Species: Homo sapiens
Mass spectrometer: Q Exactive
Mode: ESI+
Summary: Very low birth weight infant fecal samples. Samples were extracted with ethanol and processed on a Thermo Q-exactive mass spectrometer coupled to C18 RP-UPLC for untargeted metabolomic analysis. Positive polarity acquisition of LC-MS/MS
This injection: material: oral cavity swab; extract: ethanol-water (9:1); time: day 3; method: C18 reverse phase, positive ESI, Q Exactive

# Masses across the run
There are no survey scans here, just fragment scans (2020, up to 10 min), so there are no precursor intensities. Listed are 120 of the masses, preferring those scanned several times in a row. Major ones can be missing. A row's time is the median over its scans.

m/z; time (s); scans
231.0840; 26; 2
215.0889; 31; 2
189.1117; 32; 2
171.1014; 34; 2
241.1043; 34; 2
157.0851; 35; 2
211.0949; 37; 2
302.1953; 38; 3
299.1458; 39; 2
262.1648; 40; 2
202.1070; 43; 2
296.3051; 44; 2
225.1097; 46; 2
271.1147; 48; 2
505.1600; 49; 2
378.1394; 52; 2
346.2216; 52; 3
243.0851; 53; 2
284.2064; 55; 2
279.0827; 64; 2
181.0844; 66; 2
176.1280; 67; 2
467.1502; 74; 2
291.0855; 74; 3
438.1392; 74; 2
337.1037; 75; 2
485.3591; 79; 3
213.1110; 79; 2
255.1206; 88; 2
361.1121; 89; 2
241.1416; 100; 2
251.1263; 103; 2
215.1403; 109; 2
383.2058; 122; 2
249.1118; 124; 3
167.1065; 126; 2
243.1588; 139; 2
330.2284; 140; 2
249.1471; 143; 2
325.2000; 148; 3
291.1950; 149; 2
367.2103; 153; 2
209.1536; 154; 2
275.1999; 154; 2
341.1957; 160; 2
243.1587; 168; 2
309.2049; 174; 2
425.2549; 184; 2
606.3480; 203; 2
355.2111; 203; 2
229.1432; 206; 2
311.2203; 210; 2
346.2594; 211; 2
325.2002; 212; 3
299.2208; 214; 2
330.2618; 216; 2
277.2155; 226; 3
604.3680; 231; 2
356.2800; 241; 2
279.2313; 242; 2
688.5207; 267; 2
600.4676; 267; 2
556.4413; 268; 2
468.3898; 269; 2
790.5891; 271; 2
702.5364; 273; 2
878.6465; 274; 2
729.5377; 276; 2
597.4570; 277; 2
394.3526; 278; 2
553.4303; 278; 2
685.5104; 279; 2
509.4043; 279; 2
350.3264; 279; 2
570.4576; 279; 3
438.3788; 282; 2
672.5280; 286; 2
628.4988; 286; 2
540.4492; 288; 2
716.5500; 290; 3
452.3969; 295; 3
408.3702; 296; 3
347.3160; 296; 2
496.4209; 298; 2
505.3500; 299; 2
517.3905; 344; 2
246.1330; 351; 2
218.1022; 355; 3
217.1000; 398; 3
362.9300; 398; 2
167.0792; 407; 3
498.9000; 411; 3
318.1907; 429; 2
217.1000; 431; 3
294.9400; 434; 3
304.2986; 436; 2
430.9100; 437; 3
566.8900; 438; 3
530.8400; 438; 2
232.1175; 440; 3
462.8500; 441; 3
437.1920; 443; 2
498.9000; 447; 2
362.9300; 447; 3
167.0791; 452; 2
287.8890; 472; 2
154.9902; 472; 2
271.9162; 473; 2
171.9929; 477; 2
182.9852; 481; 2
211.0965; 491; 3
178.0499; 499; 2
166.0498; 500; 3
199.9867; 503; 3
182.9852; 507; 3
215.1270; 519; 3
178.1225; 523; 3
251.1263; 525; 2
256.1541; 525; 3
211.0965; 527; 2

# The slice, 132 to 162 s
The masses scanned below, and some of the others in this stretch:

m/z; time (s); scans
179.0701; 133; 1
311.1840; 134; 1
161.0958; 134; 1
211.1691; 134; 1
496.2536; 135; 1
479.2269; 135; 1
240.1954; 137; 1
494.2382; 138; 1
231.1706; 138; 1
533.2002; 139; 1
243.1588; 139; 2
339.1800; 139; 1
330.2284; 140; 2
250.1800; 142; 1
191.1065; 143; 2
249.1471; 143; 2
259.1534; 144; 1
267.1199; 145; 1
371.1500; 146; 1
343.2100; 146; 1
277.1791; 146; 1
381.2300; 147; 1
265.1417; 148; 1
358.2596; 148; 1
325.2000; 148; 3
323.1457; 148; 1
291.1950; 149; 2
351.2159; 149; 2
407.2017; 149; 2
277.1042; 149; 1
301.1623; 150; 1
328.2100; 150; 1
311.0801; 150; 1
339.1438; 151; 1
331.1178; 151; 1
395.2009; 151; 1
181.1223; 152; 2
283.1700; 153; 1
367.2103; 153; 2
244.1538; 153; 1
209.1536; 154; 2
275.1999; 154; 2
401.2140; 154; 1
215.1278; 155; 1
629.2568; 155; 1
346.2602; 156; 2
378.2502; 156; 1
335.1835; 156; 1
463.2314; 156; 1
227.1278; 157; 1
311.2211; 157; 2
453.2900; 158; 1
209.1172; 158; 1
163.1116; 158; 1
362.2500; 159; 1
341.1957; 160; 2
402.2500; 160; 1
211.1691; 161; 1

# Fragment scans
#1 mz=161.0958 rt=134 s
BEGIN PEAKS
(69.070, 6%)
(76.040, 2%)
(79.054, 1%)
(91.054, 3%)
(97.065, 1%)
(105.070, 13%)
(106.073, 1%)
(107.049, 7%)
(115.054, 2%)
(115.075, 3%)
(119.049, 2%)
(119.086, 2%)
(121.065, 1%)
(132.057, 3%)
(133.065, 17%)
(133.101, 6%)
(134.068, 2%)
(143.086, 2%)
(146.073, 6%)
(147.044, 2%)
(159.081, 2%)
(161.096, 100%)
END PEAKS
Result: Assigned ions: 133.101 C10H13+, 133.065 C9H9O+, 107.049 C7H7O+, 105.070 C8H9+. The ion is C11H13O+.

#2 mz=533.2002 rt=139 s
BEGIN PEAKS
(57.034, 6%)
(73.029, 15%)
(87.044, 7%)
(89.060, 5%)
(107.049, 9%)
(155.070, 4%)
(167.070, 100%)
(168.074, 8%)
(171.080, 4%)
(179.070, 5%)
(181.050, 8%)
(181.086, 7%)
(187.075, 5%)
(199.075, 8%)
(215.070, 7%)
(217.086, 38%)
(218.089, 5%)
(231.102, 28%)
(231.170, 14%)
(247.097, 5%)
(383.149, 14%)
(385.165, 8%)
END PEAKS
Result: The ion is C27H33O11+.

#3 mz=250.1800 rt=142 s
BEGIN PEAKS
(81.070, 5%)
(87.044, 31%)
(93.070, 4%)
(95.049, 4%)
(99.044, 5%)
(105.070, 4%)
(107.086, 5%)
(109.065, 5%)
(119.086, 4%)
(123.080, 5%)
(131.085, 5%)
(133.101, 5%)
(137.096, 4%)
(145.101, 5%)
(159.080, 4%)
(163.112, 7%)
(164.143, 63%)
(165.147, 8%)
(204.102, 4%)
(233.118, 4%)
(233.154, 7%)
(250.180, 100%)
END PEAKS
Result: Assigned ions: 233.154 C15H21O2+, 164.143 C11H18N+, 163.112 C11H15O+, 145.101 C11H13+, 107.086 C8H11+, 87.044 C4H7O2+. The ion is C15H24NO2+.

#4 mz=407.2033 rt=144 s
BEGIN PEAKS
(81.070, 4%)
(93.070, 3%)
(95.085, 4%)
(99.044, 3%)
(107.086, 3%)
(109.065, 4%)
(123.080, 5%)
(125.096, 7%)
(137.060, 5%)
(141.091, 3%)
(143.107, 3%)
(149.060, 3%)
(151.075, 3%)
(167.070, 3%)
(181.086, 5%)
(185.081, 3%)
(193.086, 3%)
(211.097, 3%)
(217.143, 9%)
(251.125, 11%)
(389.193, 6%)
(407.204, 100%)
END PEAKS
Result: Assigned product ions: 251.125 C12H20NaO4+, 217.143 C11H21O4+. Tentative composition C20H32NaO7+.
Structure candidates for C20H32O7 [M+Na]+, most likely first:
13% Botcinin E, CCCCC(O)C=CC(=O)OC1C(C)OC2(C)C(O)C(C)C(=O)OC2C1C
87% other

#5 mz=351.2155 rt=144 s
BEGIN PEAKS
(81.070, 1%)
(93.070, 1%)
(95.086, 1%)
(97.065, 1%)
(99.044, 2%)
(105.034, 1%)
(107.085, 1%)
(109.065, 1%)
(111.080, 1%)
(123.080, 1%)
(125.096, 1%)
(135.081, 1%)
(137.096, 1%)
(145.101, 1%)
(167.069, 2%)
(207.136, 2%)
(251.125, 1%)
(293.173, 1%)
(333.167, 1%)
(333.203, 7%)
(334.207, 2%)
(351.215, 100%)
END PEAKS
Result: Tentative composition C20H31O5+. A better scan would help confirm this.

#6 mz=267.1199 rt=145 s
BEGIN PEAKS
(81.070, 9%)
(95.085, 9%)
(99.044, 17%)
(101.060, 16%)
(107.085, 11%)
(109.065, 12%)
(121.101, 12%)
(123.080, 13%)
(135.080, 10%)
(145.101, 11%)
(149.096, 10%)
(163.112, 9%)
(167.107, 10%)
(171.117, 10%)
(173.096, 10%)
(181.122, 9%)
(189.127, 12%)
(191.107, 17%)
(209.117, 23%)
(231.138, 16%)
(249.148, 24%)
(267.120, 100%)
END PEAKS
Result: Assigned ions: 209.117 C12H17O3+, 99.044 C5H7O2+. Ion C12H20NaO5+, likely [M+Na]+ of C12H20O5; structure open.

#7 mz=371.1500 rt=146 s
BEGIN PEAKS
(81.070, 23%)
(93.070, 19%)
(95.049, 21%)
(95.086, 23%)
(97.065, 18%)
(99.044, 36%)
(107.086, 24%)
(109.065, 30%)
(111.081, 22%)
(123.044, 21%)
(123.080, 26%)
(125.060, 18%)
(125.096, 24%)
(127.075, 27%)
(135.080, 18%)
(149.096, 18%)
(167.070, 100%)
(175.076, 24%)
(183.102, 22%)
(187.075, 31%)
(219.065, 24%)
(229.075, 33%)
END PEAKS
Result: Tentative composition C21H23O6+. A better scan would help confirm this.
Structure candidates for C21H24O7 [M+H-H2O]+, most likely first:
14% Simulanol, COc1cc(C2Oc3c(OC)cc(C=CCO)cc3C2CO)cc(OC)c1O
86% other

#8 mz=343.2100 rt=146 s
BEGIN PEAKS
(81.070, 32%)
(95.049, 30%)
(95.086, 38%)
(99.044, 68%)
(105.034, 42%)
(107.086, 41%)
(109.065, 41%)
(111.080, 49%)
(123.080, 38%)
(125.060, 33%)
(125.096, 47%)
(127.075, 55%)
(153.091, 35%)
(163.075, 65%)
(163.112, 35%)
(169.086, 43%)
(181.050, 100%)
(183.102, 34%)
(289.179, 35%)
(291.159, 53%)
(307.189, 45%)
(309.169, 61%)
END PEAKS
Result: Peaks explained: 309.169 C17H25O5+, 291.159 C17H23O4+, 181.050 C9H9O4+, 163.075 C10H11O2+, 127.075 C7H11O2+, 99.044 C5H7O2+. Ion C18H31O6+, likely [M+H]+ of C18H30O6; structure open.

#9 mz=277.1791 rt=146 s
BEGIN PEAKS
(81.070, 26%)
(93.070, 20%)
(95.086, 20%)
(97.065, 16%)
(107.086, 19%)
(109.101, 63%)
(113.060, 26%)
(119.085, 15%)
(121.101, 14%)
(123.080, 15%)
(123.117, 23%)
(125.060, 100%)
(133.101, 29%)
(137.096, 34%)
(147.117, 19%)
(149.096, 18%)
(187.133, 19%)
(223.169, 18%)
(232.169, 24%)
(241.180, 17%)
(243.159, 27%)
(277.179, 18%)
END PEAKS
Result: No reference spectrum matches. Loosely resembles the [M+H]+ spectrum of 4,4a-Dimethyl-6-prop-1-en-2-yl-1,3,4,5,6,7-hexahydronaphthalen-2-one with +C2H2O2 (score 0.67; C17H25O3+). Tentative formulas, best first: C17H25O3+, score 0.89. Under C17H25O3+: fragments: 137.096 C9H13O+, 133.101 C10H13+, 125.060 C7H9O2+, 109.101 C8H13+.

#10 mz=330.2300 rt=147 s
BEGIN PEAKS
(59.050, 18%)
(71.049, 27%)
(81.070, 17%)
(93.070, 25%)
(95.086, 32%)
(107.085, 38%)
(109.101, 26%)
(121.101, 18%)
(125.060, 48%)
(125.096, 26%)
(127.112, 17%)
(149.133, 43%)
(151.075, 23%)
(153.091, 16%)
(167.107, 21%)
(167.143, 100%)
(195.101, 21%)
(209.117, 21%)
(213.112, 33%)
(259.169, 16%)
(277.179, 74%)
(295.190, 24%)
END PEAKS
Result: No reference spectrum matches. Formula: undetermined. Small ions: 149.133 C11H17+, 109.101 C8H13+, 107.085 C8H11+, 95.086 C7H11+, 71.049 C4H7O+.

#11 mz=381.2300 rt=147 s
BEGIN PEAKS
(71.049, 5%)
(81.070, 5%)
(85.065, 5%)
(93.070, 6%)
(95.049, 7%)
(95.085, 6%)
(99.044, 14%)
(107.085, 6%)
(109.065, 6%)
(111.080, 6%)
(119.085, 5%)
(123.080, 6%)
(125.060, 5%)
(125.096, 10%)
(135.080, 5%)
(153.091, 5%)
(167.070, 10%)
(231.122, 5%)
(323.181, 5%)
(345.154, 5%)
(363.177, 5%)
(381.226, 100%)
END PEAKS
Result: Fragment formulas: 167.070 C9H11O3+, 99.044 C5H7O2+, 95.049 C6H7O+. Tentative composition C21H33O6+.

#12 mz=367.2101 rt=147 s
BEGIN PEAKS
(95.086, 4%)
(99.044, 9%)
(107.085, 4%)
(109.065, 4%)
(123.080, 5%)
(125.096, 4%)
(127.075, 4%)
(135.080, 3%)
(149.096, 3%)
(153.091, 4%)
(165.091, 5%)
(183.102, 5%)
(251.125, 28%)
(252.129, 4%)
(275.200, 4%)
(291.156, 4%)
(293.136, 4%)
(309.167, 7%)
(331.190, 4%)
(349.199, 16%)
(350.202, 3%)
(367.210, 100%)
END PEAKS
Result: Probably not a sample metabolite as such: magnesium adduct ion, MgC16H36O5Cl+.

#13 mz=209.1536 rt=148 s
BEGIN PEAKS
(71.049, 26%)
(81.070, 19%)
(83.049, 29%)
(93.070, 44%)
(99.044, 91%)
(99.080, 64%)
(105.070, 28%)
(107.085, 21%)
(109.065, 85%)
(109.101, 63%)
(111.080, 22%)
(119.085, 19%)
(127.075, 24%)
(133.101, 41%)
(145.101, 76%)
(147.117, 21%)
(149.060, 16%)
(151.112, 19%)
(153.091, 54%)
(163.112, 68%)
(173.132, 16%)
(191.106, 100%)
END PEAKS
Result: Ion C13H21O2+, likely [M+H]+ of C13H20O2; structure open.

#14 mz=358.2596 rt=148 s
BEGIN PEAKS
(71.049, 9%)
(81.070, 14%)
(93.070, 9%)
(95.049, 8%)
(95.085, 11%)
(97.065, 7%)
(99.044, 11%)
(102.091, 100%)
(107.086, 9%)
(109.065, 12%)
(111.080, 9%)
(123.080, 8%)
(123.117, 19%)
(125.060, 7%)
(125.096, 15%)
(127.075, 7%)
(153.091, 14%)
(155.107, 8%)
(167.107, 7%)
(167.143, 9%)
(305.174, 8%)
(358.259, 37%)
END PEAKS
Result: Tentative composition C19H36NO5+. A better scan would help confirm this.

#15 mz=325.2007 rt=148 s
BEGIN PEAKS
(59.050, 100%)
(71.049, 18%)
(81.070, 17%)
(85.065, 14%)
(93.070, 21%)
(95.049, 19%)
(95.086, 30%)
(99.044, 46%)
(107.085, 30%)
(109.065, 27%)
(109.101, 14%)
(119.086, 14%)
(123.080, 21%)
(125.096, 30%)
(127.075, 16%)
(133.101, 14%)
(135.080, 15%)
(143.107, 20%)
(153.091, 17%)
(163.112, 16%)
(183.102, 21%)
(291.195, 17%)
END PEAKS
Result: The ion is C18H29O5+. A better scan would help confirm this.

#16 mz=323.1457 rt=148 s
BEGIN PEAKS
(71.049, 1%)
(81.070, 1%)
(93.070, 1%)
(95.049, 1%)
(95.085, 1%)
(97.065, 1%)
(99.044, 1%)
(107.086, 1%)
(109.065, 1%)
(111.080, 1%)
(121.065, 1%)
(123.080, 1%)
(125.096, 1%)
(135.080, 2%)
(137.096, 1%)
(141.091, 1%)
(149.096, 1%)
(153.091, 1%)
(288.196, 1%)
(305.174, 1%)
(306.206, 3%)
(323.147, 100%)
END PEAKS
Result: The ion is C15H24NaO6+. Another ion of the same compound would help confirm this.

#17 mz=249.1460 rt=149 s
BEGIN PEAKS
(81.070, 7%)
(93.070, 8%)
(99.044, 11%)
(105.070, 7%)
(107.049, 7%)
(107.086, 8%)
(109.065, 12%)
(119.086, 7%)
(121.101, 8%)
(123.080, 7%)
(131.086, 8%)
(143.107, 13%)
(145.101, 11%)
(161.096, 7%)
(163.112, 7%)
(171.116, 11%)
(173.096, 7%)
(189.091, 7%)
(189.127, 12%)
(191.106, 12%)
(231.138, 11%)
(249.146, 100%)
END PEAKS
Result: Ion C13H22NaO3+, likely [M+Na]+ of C13H22O3; structure open. A better scan would help confirm this.

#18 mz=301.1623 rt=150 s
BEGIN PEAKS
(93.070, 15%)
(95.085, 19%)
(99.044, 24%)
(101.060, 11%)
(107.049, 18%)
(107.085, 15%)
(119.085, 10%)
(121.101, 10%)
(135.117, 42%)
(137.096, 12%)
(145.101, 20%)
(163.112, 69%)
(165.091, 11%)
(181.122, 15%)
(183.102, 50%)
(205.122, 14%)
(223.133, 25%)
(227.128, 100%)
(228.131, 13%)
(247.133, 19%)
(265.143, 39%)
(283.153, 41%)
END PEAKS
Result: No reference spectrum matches. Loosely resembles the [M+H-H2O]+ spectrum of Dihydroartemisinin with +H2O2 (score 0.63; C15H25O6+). Tentative formulas, best first: C13H26NaO6+, score 0.11. Small ions: 145.101 C11H13+, 135.117 C10H15+, 107.085 C8H11+, 95.085 C7H11+, 93.070 C7H9+.

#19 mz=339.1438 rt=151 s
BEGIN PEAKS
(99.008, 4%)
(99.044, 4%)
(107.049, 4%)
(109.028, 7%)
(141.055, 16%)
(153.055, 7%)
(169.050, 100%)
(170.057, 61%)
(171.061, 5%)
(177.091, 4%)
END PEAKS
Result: Fragment formulas: 169.050 C8H9O4+, 153.055 C8H9O3+, 141.055 C7H9O3+. Ion C17H23O7+, likely [M+H]+ of C17H22O7; structure open.

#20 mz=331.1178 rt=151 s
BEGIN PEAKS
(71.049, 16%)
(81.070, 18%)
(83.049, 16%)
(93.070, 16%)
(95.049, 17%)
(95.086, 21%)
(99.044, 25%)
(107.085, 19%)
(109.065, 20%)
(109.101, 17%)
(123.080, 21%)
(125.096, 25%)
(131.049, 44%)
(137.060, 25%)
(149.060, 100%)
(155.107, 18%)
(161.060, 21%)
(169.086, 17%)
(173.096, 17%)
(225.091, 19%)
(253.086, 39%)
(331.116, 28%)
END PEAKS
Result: Assigned product ions: 253.086 C16H13O3+, 149.060 C9H9O2+, 131.049 C9H7O+. Tentative composition C18H19O6+.
Structure candidates for C18H18O6 [M+H]+, most likely first:
9% COc1cccc(CC(C(=O)O)c2ccc3c(c2)OCCO3)c1O
6% COc1cc(CC(C(=O)O)c2ccc3c(c2)OCCO3)ccc1O
4% COc1ccc(CC(C(=O)O)c2ccc3c(c2)OCCO3)cc1O
81% other

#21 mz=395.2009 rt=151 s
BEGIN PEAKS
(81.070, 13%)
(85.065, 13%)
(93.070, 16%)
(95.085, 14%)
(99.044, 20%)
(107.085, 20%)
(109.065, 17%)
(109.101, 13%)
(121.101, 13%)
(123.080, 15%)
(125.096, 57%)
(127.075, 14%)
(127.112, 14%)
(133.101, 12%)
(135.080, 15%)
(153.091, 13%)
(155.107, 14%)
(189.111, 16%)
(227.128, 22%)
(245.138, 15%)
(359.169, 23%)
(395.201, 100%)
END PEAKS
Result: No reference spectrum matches. Formula: undetermined. Small ions: 109.101 C8H13+, 107.085 C8H11+, 95.085 C7H11+, 93.070 C7H9+, 81.070 C6H9+.

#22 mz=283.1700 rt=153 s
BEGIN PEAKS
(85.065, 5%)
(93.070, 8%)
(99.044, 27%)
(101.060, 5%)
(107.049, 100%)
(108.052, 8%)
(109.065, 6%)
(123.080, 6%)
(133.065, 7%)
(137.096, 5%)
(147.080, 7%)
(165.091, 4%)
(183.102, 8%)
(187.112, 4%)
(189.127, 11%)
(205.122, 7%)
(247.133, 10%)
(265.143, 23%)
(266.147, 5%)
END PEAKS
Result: Tentative composition C19H23O2+. A better scan would help confirm this.

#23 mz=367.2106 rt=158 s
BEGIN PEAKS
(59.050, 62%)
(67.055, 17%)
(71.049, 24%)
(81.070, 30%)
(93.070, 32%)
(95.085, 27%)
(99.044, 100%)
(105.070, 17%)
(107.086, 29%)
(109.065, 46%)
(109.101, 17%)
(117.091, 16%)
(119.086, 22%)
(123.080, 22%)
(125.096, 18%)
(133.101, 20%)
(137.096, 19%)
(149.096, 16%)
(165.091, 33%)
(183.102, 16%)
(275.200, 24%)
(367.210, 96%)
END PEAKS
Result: The ion is C20H31O6+. A better scan would help confirm this.

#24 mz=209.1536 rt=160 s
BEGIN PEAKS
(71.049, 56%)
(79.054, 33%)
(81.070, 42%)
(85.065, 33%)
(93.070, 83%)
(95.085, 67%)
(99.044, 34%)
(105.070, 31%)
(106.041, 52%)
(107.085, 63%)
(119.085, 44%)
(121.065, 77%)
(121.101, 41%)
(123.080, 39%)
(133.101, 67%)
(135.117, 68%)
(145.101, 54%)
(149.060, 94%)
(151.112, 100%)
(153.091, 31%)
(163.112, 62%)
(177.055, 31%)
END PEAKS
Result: Assigned product ions: 151.112 C10H15O+, 93.070 C7H9+. Ion C13H21O2+, likely [M+H]+ of C13H20O2; structure open.

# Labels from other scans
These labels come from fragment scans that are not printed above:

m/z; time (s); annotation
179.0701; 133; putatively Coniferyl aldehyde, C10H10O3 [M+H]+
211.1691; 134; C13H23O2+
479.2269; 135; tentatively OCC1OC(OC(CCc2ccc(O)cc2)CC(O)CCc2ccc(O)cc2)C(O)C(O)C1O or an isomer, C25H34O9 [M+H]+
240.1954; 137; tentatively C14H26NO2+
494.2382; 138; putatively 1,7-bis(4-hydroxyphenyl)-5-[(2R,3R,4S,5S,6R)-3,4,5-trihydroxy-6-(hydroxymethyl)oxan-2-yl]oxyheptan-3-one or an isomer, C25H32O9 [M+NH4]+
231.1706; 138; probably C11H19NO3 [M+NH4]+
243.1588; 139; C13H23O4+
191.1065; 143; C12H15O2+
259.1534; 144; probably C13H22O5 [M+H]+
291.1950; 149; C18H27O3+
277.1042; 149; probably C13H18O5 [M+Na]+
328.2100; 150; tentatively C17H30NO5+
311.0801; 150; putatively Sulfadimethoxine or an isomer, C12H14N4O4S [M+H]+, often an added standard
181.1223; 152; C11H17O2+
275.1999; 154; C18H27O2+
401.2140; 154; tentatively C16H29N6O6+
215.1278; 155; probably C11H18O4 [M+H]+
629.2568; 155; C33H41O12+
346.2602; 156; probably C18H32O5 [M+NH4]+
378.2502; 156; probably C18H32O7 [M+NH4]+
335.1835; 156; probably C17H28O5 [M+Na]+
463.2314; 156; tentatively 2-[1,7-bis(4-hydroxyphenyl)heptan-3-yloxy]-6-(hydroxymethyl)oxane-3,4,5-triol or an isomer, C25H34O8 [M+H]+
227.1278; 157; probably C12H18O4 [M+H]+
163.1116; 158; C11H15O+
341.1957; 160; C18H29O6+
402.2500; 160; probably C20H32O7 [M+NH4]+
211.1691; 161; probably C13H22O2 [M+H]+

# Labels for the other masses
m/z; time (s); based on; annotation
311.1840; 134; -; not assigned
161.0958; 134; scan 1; C11H13O+
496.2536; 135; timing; probably [M+NH4]+ of the molecule that gives 479.2269 (C25H34O9)
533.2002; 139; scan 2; C27H33O11+
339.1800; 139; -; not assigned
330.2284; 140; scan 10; not assigned
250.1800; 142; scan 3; C15H24NO2+
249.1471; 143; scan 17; probably C13H22O3 [M+Na]+
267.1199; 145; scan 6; probably C12H20O5 [M+Na]+
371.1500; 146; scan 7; tentatively C21H23O6+
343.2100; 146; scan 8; probably C18H30O6 [M+H]+
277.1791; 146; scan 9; not assigned
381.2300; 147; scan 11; tentatively C21H33O6+
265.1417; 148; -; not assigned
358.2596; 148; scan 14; tentatively C19H36NO5+
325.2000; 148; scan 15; probably C18H29O5+
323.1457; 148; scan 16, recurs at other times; probably C15H24NaO6+ (perhaps background, or a peak's tail)
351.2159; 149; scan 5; tentatively C20H31O5+
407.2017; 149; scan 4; tentatively C20H32NaO7+
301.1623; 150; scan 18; not assigned
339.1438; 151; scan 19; probably C17H22O7 [M+H]+
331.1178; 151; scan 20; tentatively C18H19O6+
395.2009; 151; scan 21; not assigned
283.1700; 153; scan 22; tentatively C19H23O2+
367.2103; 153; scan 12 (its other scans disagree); probably a magnesium adduct ion
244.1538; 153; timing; probably [M+NH4]+ of the molecule that gives 227.1278 (C12H18O4)
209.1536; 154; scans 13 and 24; probably C13H20O2 [M+H]+
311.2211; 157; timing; probably [M+H-H2O]+ of the molecule that gives 346.2602 (C18H32O5)
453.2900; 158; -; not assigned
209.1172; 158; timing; probably [M+H-H2O]+ of the molecule that gives 227.1278 (C12H18O4)
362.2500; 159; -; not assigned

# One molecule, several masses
- At 135 s, 2 masses probably come from one molecule, tentatively OCC1OC(OC(CCc2ccc(O)cc2)CC(O)CCc2ccc(O)cc2)C(O)C(O)C1O or an isomer (C25H34O9): 479.2269 [M+H]+ and 496.2536 [M+NH4]+.
- At 156 s, 2 masses probably come from one molecule, C18H32O5: 346.2602 [M+NH4]+ and 311.2211 [M+H-H2O]+.
- At 157 s, 3 masses probably come from one molecule, C12H18O4: 227.1278 [M+H]+, 244.1538 [M+NH4]+ and 209.1172 [M+H-H2O]+.